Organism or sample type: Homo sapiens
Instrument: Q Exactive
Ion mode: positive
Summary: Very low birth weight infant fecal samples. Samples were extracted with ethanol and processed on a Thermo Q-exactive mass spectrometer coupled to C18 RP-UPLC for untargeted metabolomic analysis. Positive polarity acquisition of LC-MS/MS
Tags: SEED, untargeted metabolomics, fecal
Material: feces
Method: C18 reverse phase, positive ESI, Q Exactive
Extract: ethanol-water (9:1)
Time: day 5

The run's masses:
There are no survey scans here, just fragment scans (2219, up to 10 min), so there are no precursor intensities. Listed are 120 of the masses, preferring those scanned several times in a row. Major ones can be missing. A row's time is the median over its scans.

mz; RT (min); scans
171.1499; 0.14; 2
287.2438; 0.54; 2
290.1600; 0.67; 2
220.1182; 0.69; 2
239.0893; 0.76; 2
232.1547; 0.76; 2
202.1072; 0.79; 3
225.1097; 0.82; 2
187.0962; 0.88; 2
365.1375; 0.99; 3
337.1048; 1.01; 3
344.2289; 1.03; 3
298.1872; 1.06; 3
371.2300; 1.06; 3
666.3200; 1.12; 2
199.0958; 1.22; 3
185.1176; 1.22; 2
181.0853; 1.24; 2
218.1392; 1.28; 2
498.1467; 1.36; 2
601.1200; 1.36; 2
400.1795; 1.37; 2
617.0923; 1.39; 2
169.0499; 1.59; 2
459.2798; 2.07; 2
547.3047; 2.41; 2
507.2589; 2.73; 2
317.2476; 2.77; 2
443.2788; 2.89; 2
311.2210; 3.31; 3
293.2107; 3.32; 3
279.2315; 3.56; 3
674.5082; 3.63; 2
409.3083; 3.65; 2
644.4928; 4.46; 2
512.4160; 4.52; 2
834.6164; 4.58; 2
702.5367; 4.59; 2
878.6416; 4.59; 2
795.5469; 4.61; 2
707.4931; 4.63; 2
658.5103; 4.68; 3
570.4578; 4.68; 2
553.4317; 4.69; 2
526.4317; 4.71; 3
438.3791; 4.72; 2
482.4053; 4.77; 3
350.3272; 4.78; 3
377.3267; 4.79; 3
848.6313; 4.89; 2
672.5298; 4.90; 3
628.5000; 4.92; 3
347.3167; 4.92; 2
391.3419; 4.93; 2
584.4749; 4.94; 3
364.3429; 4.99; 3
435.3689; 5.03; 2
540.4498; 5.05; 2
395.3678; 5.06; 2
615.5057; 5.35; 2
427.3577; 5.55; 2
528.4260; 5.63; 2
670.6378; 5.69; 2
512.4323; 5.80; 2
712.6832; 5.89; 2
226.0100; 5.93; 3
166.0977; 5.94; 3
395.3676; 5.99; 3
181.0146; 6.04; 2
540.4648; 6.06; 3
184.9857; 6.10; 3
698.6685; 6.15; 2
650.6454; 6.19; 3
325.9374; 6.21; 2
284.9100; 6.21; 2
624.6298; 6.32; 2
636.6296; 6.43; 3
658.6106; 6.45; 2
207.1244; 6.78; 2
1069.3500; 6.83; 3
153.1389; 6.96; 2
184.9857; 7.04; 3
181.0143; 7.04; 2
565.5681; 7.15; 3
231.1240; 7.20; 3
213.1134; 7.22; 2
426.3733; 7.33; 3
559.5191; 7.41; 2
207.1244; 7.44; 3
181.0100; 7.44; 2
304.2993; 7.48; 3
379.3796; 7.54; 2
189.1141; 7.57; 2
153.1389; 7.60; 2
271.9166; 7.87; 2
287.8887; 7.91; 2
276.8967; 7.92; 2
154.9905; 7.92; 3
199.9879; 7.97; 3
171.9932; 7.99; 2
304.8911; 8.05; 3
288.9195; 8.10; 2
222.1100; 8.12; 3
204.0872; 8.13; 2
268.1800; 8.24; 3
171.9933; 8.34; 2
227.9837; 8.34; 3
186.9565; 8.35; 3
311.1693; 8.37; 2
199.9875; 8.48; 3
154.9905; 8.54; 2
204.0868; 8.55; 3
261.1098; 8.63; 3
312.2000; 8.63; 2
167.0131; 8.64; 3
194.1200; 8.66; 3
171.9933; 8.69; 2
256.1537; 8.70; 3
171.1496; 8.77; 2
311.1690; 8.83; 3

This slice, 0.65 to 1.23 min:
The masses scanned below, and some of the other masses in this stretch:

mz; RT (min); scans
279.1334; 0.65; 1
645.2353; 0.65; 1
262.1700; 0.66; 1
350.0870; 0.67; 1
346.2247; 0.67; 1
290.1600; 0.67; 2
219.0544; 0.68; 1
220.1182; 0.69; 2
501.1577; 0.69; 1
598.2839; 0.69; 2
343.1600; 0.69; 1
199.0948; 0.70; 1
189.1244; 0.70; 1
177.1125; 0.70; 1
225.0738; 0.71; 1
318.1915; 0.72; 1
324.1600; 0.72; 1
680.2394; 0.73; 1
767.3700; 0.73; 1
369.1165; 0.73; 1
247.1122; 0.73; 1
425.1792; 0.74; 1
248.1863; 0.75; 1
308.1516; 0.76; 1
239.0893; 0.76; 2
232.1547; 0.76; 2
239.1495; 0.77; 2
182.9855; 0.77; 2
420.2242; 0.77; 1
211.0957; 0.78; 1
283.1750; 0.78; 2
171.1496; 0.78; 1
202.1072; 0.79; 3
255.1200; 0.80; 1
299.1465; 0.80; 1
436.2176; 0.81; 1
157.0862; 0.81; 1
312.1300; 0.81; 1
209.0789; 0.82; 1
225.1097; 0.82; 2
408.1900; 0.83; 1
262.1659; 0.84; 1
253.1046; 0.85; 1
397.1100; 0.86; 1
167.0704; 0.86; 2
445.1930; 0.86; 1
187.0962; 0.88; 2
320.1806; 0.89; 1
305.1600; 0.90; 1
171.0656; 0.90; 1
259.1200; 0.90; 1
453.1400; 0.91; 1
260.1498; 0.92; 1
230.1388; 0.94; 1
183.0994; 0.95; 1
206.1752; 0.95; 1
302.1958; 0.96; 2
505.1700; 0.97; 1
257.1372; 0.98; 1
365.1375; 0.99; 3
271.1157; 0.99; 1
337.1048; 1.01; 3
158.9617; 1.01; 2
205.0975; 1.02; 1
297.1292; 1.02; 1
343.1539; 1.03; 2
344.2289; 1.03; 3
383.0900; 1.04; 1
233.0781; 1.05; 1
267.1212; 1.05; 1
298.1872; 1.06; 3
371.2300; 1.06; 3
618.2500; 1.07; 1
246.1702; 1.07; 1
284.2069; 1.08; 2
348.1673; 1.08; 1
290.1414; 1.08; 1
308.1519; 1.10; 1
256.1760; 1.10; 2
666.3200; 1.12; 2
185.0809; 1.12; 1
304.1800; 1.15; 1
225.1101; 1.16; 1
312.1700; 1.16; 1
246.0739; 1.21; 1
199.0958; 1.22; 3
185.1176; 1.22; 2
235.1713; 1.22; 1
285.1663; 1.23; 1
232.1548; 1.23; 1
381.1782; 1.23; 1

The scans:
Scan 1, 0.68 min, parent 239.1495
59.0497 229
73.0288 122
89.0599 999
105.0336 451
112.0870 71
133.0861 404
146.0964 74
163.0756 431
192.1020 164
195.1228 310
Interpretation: Assigned ions: 195.1228 C8H19O5+, 133.0861 C6H13O3+, 105.0336 C7H5O+, 89.0599 C4H9O2+, 73.0288 C3H5O2+, 59.0497 C3H7O+. Ion formula C10H23O6+; adduct and structure open. May be an in-source fragment.

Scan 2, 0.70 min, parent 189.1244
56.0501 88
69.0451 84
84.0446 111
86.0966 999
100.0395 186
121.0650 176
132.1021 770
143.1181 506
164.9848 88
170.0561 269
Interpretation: Fragments: 132.1021 C6H14NO2+, 86.0966 C5H12N+. Likely formula C8H16N2O3 ([M+H]+, ion C8H17N2O3+). Class: Carboxylic acids and derivatives.
Ranked candidates for C8H16N2O3 [M+H]+: 9% Gly-Ile, CCC(C)C(NC(=O)CN)C(=O)O; 9% Gly-Leu, CC(C)CC(NC(=O)CN)C(=O)O; 82% something else

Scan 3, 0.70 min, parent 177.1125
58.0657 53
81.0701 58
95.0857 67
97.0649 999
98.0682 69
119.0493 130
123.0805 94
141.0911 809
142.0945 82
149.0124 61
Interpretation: Assigned ions: 141.0911 C8H13O2+, 123.0805 C8H11O+, 97.0649 C6H9O+, 95.0857 C7H11+, 81.0701 C6H9+. Likely formula C8H16O4 ([M+H]+, ion C8H17O4+).
Ranked candidates for C8H16O4 [M+H]+: 18% CC(O)C1(O)CCC(O)OC1C (in silico); 4% 2,3-Dihydropyrenophorolic acid, CC(O)CCC(O)CCC(=O)O; 78% something else

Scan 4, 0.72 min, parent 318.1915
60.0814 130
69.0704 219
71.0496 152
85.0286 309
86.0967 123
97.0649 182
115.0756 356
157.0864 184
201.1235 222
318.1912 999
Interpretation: Fragment formulas: 157.0864 C8H13O3+, 115.0756 C6H11O2+, 97.0649 C6H9O+, 85.0286 C4H5O2+, 71.0496 C4H7O+, 69.0704 C5H9+. Lipid: CAR 8:1;O2 (C15H27NO6, [M+H]+).

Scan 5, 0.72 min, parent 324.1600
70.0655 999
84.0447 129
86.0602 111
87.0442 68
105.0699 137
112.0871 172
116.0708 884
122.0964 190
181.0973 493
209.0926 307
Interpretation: By mass alone: 122.0964 C8H12N+, 116.0708 C5H10NO2+, 105.0699 C8H9+, 84.0447 C4H6NO+, 70.0655 C4H8N+. Commonly read as 70.0655 (proline immonium), though other structures fit. No formula scored well. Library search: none.

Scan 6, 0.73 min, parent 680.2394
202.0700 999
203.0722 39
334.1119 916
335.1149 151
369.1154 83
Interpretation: Tentative formulas, best first: C28H42NO18+, score 0.45. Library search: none.

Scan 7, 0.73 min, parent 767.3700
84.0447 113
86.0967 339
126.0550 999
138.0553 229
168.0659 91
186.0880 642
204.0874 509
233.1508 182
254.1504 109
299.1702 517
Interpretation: By mass alone: 86.0967 C5H12N+, 84.0447 C4H6NO+. Commonly read as 86.0967 (leucine or isoleucine immonium), though other structures fit. No formula scored well. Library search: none.

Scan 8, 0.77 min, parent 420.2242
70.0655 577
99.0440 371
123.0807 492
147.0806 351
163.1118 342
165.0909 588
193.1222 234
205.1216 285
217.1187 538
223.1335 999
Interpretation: Ion formula C19H34NO9+; adduct and structure open.

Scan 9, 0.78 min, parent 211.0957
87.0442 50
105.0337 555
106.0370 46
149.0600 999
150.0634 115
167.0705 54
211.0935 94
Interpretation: Ion formula C11H15O4+; adduct and structure open. May be an in-source fragment.

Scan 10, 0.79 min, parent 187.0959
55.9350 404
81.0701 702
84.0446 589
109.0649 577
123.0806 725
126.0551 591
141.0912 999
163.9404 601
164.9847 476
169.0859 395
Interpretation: Precursor loses H2O to 169.0859, CH2O2 to 141.0912, CH2O2 + H2O to 123.0806. By mass alone: 81.0701 C6H9+. No formula scored well. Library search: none.

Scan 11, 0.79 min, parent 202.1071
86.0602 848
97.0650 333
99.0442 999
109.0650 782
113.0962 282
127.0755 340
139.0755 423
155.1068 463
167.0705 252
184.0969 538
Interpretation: Ion formula C9H16NO4+; adduct and structure open.

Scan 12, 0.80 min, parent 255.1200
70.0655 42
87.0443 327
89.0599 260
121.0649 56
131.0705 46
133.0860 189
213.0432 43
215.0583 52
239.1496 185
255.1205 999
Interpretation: By mass alone: 89.0599 C4H9O2+, 87.0443 C4H7O2+, 70.0655 C4H8N+. Commonly read as 89.0599 (polyethylene glycol unit), though other structures fit. No formula scored well. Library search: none.

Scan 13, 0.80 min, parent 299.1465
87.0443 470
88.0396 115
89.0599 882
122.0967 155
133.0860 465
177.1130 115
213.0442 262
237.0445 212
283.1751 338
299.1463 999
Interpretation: By mass alone: 122.0967 C8H12N+, 89.0599 C4H9O2+, 88.0396 C3H6NO2+, 87.0443 C4H7O2+. Commonly read as 89.0599 (polyethylene glycol unit), though other structures fit. No formula scored well. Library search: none.

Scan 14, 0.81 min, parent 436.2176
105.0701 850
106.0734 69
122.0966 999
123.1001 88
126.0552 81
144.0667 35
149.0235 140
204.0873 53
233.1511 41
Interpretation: By mass alone: 122.0966 C8H12N+, 105.0701 C8H9+. No formula scored well. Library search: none.

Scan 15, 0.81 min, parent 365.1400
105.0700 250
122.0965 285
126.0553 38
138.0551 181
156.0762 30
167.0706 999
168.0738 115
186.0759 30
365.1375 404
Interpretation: By mass alone: 122.0965 C8H12N+, 105.0700 C8H9+. No formula scored well. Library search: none.

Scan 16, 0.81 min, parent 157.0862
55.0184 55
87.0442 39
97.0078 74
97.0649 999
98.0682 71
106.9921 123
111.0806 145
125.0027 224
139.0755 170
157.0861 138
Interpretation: Precursor loses H2O to 139.0755, CH2O2 to 111.0806, C2H4O2 to 97.0649. Peaks explained: 139.0755 C8H11O2+, 111.0806 C7H11O+, 97.0649 C6H9O+, 55.0184 C3H3O+. Likely formula C8H12O3 ([M+H]+, ion C8H13O3+).
Ranked candidates for C8H12O3 [M+H]+: 14% 6-(2-oxopropyl)oxan-2-one, CC(=O)CC1CCCC(=O)O1; 8% 5-butanoyloxolan-2-one, CCCC(=O)C1CCC(=O)O1; 4% 3-(3-oxobutyl)oxolan-2-one, CC(=O)CCC1CCOC1=O; 74% something else

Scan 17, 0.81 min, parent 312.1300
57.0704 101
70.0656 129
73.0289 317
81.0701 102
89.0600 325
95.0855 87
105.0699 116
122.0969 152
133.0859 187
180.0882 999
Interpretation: Precursor loses C5H8O4 to 180.0882. Assigned ions: 180.0882 C7H10N5O+, 89.0600 C4H9O2+, 73.0289 C3H5O2+. Likely formula C12H17N5O5 ([M+H]+, ion C12H18N5O5+).
Ranked candidates for C12H17N5O5 [M+H]+: 16% N2,N2-Dimethylguanosine, CN(C)c1nc2c(ncn2C2OC(CO)C(O)C2O)c(=O)[nH]1; 3% OCCNc1ncnc2c1ncn2C1OC(CO)C(O)C1O; 81% something else

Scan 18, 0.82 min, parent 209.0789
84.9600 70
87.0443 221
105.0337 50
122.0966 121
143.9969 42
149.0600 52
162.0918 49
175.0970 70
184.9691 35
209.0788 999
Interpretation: Assigned product ions: 149.0600 C9H9O2+, 105.0337 C7H5O+, 87.0443 C4H7O2+. Ion formula probably C9H14NaO4+.

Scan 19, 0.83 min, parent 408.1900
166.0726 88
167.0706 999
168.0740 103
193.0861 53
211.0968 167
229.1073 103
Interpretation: Tentatively COc1cc(CC(O)CO)cc(OC)c1OC1OC(CO)C(O)C(O)C1O or a related isomer (C17H26O10, [M+NH4]+).

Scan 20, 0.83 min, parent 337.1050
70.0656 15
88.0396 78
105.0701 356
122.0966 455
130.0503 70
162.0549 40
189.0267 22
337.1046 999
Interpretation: Ion formula probably C18H18NaO5+. This scan alone may not settle the call.

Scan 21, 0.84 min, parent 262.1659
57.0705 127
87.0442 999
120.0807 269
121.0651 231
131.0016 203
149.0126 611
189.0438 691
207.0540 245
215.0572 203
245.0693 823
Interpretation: Ion formula C12H24NO5+; adduct and structure open. This scan alone may not settle the call.

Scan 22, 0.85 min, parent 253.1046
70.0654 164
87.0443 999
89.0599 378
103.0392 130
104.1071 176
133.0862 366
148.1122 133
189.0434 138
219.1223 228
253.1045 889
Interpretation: By mass alone: 148.1122 C10H14N+, 104.1071 C5H14NO+, 89.0599 C4H9O2+, 87.0443 C4H7O2+, 70.0654 C4H8N+. Commonly read as 104.1071 (choline), 89.0599 (polyethylene glycol unit), 70.0654 (proline immonium), though other structures fit. No formula scored well. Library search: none.

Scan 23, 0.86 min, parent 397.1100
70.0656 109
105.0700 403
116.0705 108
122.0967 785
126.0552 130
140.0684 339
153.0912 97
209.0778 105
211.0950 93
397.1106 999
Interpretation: By mass alone: 122.0967 C8H12N+, 116.0705 C5H10NO2+, 105.0700 C8H9+, 70.0656 C4H8N+. No formula scored well. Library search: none.

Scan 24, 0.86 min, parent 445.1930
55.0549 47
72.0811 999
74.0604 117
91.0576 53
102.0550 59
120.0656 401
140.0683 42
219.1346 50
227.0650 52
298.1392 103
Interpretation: By mass alone: 120.0656 C4H10NO3+, 102.0550 C4H8NO2+, 74.0604 C3H8NO+, 72.0811 C4H10N+. Tentative formulas, best first: C18H29N4O9+, score 0.21. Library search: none.

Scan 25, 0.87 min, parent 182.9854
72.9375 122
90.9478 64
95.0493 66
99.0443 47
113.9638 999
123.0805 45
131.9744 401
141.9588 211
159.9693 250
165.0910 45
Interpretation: Likely iron adduct ion: FeC5H7N2O2+.

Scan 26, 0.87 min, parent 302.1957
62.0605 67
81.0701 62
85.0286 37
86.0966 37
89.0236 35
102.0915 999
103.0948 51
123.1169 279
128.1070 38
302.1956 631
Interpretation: [M+H]+ of C15H27NO5; best candidate, uncertain: CC1(C)CC(OC(=O)CCC(=O)O)CC(C)(C)N1CCO.
Ranked candidates for C15H27NO5 [M+H]+: 64% CC1(C)CC(OC(=O)CCC(=O)O)CC(C)(C)N1CCO; 5% CC1(C)CC(O)CC(C)(C)N1CCOC(=O)CCC(=O)O; 4% CCON1C(C)(C)CC(OC(=O)CCC(=O)O)CC1(C)C; 3% CC(O)N1C(C)(C)CC(OC(=O)CCC(=O)O)CC1(C)C; 24% something else

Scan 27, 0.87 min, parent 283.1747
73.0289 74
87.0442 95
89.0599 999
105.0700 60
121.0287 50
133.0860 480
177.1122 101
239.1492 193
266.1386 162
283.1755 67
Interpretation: Fragments: 239.1492 C10H23O6+, 177.1122 C8H17O4+, 133.0860 C6H13O3+, 89.0599 C4H9O2+. Formula C12H26O7, ion [M+H]+. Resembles Hexaethylene glycol (OCCOCCOCCOCCOCCOCCO) but not peak for peak; possibly an isomer.

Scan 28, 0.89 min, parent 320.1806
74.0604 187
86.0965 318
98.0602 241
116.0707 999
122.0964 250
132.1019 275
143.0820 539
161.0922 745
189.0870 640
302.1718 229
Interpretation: Likely formula C13H25N3O6 ([M+H]+, ion C13H26N3O6+).
Ranked candidates for C13H25N3O6 [M+H]+: 10% Ser-Thr-Ile, CCC(C)C(NC(=O)C(NC(=O)C(N)CO)C(C)O)C(=O)O; 10% Ser-Thr-Leu, CC(C)CC(NC(=O)C(NC(=O)C(N)CO)C(C)O)C(=O)O; 80% something else

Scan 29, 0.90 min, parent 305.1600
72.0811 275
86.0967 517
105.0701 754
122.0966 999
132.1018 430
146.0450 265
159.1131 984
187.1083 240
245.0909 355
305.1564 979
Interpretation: By mass alone: 122.0966 C8H12N+, 105.0701 C8H9+, 86.0967 C5H12N+, 72.0811 C4H10N+. Commonly read as 86.0967 (leucine or isoleucine immonium), though other structures fit. No formula scored well. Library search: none.

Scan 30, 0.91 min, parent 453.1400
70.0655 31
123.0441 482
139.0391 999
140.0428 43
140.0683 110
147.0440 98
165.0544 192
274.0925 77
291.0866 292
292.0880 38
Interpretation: Peaks explained: 291.0866 C15H15O6+, 165.0544 C9H9O3+, 147.0440 C9H7O2+, 139.0391 C7H7O3+, 123.0441 C7H7O2+. Likely formula C21H24O11 ([M+H]+, ion C21H25O11+).
Ranked candidates for C21H24O11 [M+H]+: 50% Catechin 7-O-glucopyranoside, OCC1OC(Oc2cc(O)c3c(c2)OC(c2ccc(O)c(O)c2)C(O)C3)C(O)C(O)C1O; 17% Catechin-5-O-glucoside, OCC1OC(Oc2cc(O)cc3c2CC(O)C(c2ccc(O)c(O)c2)O3)C(O)C(O)C1O; 7% Catechin 4'-O-glucopyranoside, OCC1OC(Oc2ccc(C3Oc4cc(O)cc(O)c4CC3O)cc2O)C(O)C(O)C1O; 5% Catechin 3'-glucoside, OCC1OC(Oc2cc(C3Oc4cc(O)cc(O)c4CC3O)ccc2O)C(O)C(O)C1O; 21% something else

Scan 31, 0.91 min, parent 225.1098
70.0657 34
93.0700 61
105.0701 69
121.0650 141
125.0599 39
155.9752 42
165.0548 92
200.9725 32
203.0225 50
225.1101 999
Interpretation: By mass alone: 70.0657 C4H8N+. Commonly read as 70.0657 (proline immonium), though other structures fit. No formula scored well. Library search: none.

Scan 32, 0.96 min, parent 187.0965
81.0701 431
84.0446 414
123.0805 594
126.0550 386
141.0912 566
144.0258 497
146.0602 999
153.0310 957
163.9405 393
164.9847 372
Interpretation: Precursor loses CH2O2 to 141.0912, CH2O2 + H2O to 123.0805. Likely formula C9H14O4 ([M+H]+, ion C9H15O4+). Much of the strong signal is not assigned to this ion.

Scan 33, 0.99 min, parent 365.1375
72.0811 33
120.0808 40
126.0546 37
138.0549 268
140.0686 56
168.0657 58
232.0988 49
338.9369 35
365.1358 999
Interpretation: By mass alone: 120.0808 C8H10N+, 72.0811 C4H10N+. No formula scored well. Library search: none.

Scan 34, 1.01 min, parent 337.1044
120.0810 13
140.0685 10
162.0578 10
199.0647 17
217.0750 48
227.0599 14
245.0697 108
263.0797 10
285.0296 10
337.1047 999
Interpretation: By mass alone: 120.0810 C8H10N+. No formula scored well. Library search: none.

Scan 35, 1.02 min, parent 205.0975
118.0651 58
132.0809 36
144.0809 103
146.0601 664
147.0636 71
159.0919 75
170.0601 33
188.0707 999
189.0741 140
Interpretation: Level 2: Tryptophan | C11H12N2O2 | [M+H]+ | c1ccc2c(CC(N)C(=O)O)c[nH]c2c1 The isomer O=C(O)CNCc1c[nH]c2ccccc12 fits about as well.

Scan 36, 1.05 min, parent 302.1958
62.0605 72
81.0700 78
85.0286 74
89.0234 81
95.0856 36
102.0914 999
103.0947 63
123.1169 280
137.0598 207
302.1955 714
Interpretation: Peaks explained: 137.0598 C8H9O2+, 123.1169 C9H15+, 102.0914 C5H12NO+, 89.0234 C3H5O3+. [M+H]+ of C15H27NO5; best candidate, uncertain: CC1(C)CC(OC(=O)CCC(=O)O)CC(C)(C)N1CCO.
Ranked candidates for C15H27NO5 [M+H]+: 62% CC1(C)CC(OC(=O)CCC(=O)O)CC(C)(C)N1CCO; 5% CC1(C)CC(O)CC(C)(C)N1CCOC(=O)CCC(=O)O; 4% CCON1C(C)(C)CC(OC(=O)CCC(=O)O)CC1(C)C; 3% CC(O)N1C(C)(C)CC(OC(=O)CCC(=O)O)CC1(C)C; 26% something else

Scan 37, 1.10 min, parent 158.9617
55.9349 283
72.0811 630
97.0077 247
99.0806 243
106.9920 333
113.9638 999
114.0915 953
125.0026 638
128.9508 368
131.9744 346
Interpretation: Likely salt cluster ion.

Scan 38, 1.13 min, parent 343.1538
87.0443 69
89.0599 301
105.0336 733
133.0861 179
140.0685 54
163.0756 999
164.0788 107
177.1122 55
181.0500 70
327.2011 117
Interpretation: [M+H]+ of C20H22O5; best candidate, uncertain: Di(propylene glycol) dibenzoate, CC(COCC(C)OC(=O)c1ccccc1)OC(=O)c1ccccc1.
Ranked candidates for C20H22O5 [M+H]+: 58% Di(propylene glycol) dibenzoate, CC(COCC(C)OC(=O)c1ccccc1)OC(=O)c1ccccc1; 11% 2-(2-benzoyloxypropoxy)propyl benzoate, CC(COC(=O)c1ccccc1)OCC(C)OC(=O)c1ccccc1; 10% 3-(3-benzoyloxypropoxy)propyl benzoate, O=C(OCCCOCCCOC(=O)c1ccccc1)c1ccccc1; 9% 2-(1-benzoyloxypropan-2-yloxy)propyl benzoate, CC(COC(=O)c1ccccc1)OC(C)COC(=O)c1ccccc1; 12% something else

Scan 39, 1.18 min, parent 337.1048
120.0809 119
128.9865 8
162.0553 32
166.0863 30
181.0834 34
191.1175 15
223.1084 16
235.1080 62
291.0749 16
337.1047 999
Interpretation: By mass alone: 120.0809 C8H10N+. Commonly read as 120.0809 (phenylalanine immonium), though other structures fit. No formula scored well. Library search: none.

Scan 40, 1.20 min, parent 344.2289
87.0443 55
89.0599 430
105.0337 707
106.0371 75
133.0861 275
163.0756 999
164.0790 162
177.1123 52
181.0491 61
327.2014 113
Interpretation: Precursor loses NH3 to 327.2014. [M+NH4]+ of C14H30O8, probably heptaethylene glycol, OCCOCCOCCOCCOCCOCCOCCO.
Ranked candidates for C14H30O8 [M+NH4]+: 89% heptaethylene glycol, OCCOCCOCCOCCOCCOCCOCCO; 11% something else

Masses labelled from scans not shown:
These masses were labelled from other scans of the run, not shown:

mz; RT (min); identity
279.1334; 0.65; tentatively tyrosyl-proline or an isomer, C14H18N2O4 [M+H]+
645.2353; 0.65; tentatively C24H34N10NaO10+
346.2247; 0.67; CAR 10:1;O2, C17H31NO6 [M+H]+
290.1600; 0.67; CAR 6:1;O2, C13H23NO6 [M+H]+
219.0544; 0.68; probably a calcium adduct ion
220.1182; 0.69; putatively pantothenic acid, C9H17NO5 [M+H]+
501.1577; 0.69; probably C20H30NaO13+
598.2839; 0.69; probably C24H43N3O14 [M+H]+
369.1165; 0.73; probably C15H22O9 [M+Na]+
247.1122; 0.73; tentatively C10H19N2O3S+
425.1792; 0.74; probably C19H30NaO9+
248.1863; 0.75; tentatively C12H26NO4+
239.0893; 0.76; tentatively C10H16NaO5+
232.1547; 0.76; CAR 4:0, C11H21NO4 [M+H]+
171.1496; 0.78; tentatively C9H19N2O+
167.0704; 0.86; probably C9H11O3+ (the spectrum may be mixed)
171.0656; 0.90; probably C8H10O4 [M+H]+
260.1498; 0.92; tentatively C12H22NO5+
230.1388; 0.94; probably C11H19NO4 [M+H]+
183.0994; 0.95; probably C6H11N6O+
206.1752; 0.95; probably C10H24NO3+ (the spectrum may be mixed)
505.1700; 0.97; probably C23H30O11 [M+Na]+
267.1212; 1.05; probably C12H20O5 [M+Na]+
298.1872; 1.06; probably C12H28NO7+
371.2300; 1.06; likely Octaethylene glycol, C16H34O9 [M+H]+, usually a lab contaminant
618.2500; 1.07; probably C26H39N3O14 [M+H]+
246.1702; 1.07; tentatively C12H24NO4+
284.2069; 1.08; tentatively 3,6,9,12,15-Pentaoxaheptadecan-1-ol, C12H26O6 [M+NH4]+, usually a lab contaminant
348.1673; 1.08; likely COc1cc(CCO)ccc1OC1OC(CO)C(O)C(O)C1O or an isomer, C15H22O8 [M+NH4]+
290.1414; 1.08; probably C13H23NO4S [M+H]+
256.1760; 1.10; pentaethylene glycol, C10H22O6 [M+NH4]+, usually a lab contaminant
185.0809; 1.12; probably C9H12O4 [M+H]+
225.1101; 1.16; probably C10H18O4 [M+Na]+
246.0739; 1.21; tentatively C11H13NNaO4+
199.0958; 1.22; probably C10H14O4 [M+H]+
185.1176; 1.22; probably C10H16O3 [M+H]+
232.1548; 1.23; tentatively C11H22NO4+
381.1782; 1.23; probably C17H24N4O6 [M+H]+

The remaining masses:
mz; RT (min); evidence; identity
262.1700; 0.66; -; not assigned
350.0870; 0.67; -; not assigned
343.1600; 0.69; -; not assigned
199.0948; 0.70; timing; probably [M+Na]+ of the molecule that gives 177.1125 (C8H16O4)
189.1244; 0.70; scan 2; probably C8H16N2O3 [M+H]+
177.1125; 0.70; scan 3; probably C8H16O4 [M+H]+
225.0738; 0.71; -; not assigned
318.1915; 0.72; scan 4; CAR 8:1;O2, C15H27NO6 [M+H]+
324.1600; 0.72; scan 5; not assigned
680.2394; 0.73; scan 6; not assigned
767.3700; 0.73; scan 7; not assigned
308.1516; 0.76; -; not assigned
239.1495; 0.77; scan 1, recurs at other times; C10H23O6+ (perhaps background, or a peak's tail)
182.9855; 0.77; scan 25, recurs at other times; probably an iron adduct ion (perhaps background, or a peak's tail)
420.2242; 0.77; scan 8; C19H34NO9+
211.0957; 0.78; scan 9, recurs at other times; C11H15O4+ (perhaps background, or a peak's tail)
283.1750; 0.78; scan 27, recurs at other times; tentatively Hexaethylene glycol or an isomer, C12H26O7 [M+H]+, usually a lab contaminant (perhaps background, or a peak's tail)
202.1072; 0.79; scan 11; C9H16NO4+
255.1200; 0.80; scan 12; not assigned
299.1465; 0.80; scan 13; not assigned
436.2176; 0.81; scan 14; not assigned
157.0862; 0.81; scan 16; probably C8H12O3 [M+H]+
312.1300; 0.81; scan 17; probably C12H17N5O5 [M+H]+
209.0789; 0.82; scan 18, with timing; probably [M+Na]+ of the molecule that gives 187.0962 (C9H14O4)
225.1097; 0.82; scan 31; not assigned
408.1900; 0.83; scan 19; tentatively COc1cc(CC(O)CO)cc(OC)c1OC1OC(CO)C(O)C(O)C1O or an isomer, C17H26O10 [M+NH4]+
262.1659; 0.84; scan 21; probably C12H24NO5+
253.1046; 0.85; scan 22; not assigned
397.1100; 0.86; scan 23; not assigned
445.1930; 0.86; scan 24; not assigned
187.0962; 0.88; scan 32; probably C9H14O4 [M+H]+ (the spectrum may be mixed)
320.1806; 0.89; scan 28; probably C13H25N3O6 [M+H]+
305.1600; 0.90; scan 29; not assigned
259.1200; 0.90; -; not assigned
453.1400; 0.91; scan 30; probably C21H24O11 [M+H]+
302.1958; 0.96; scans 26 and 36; tentatively CC1(C)CC(OC(=O)CCC(=O)O)CC(C)(C)N1CCO, C15H27NO5 [M+H]+, usually a lab contaminant
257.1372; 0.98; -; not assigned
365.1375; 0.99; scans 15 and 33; not assigned
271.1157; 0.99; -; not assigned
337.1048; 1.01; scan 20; tentatively C18H18NaO5+
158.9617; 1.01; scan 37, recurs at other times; probably a salt cluster ion (perhaps background, or a peak's tail)
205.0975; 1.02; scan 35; putatively Tryptophan or an isomer, C11H12N2O2 [M+H]+
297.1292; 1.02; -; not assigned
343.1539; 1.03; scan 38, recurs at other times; tentatively Di(propylene glycol) dibenzoate, C20H22O5 [M+H]+, usually a lab contaminant (perhaps background, or a peak's tail)
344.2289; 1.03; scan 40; likely heptaethylene glycol, C14H30O8 [M+NH4]+, usually a lab contaminant
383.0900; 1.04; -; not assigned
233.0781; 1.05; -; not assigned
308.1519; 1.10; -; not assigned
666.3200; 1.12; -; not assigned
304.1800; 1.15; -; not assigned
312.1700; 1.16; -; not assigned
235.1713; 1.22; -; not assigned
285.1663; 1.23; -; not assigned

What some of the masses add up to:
- At 0.70 min, 2 masses probably come from one molecule, C8H16O4: 177.1125 [M+H]+ and 199.0948 [M+Na]+.
- At 0.88 min, 2 masses probably come from one molecule, C9H14O4: 187.0962 [M+H]+ and 209.0789 [M+Na]+.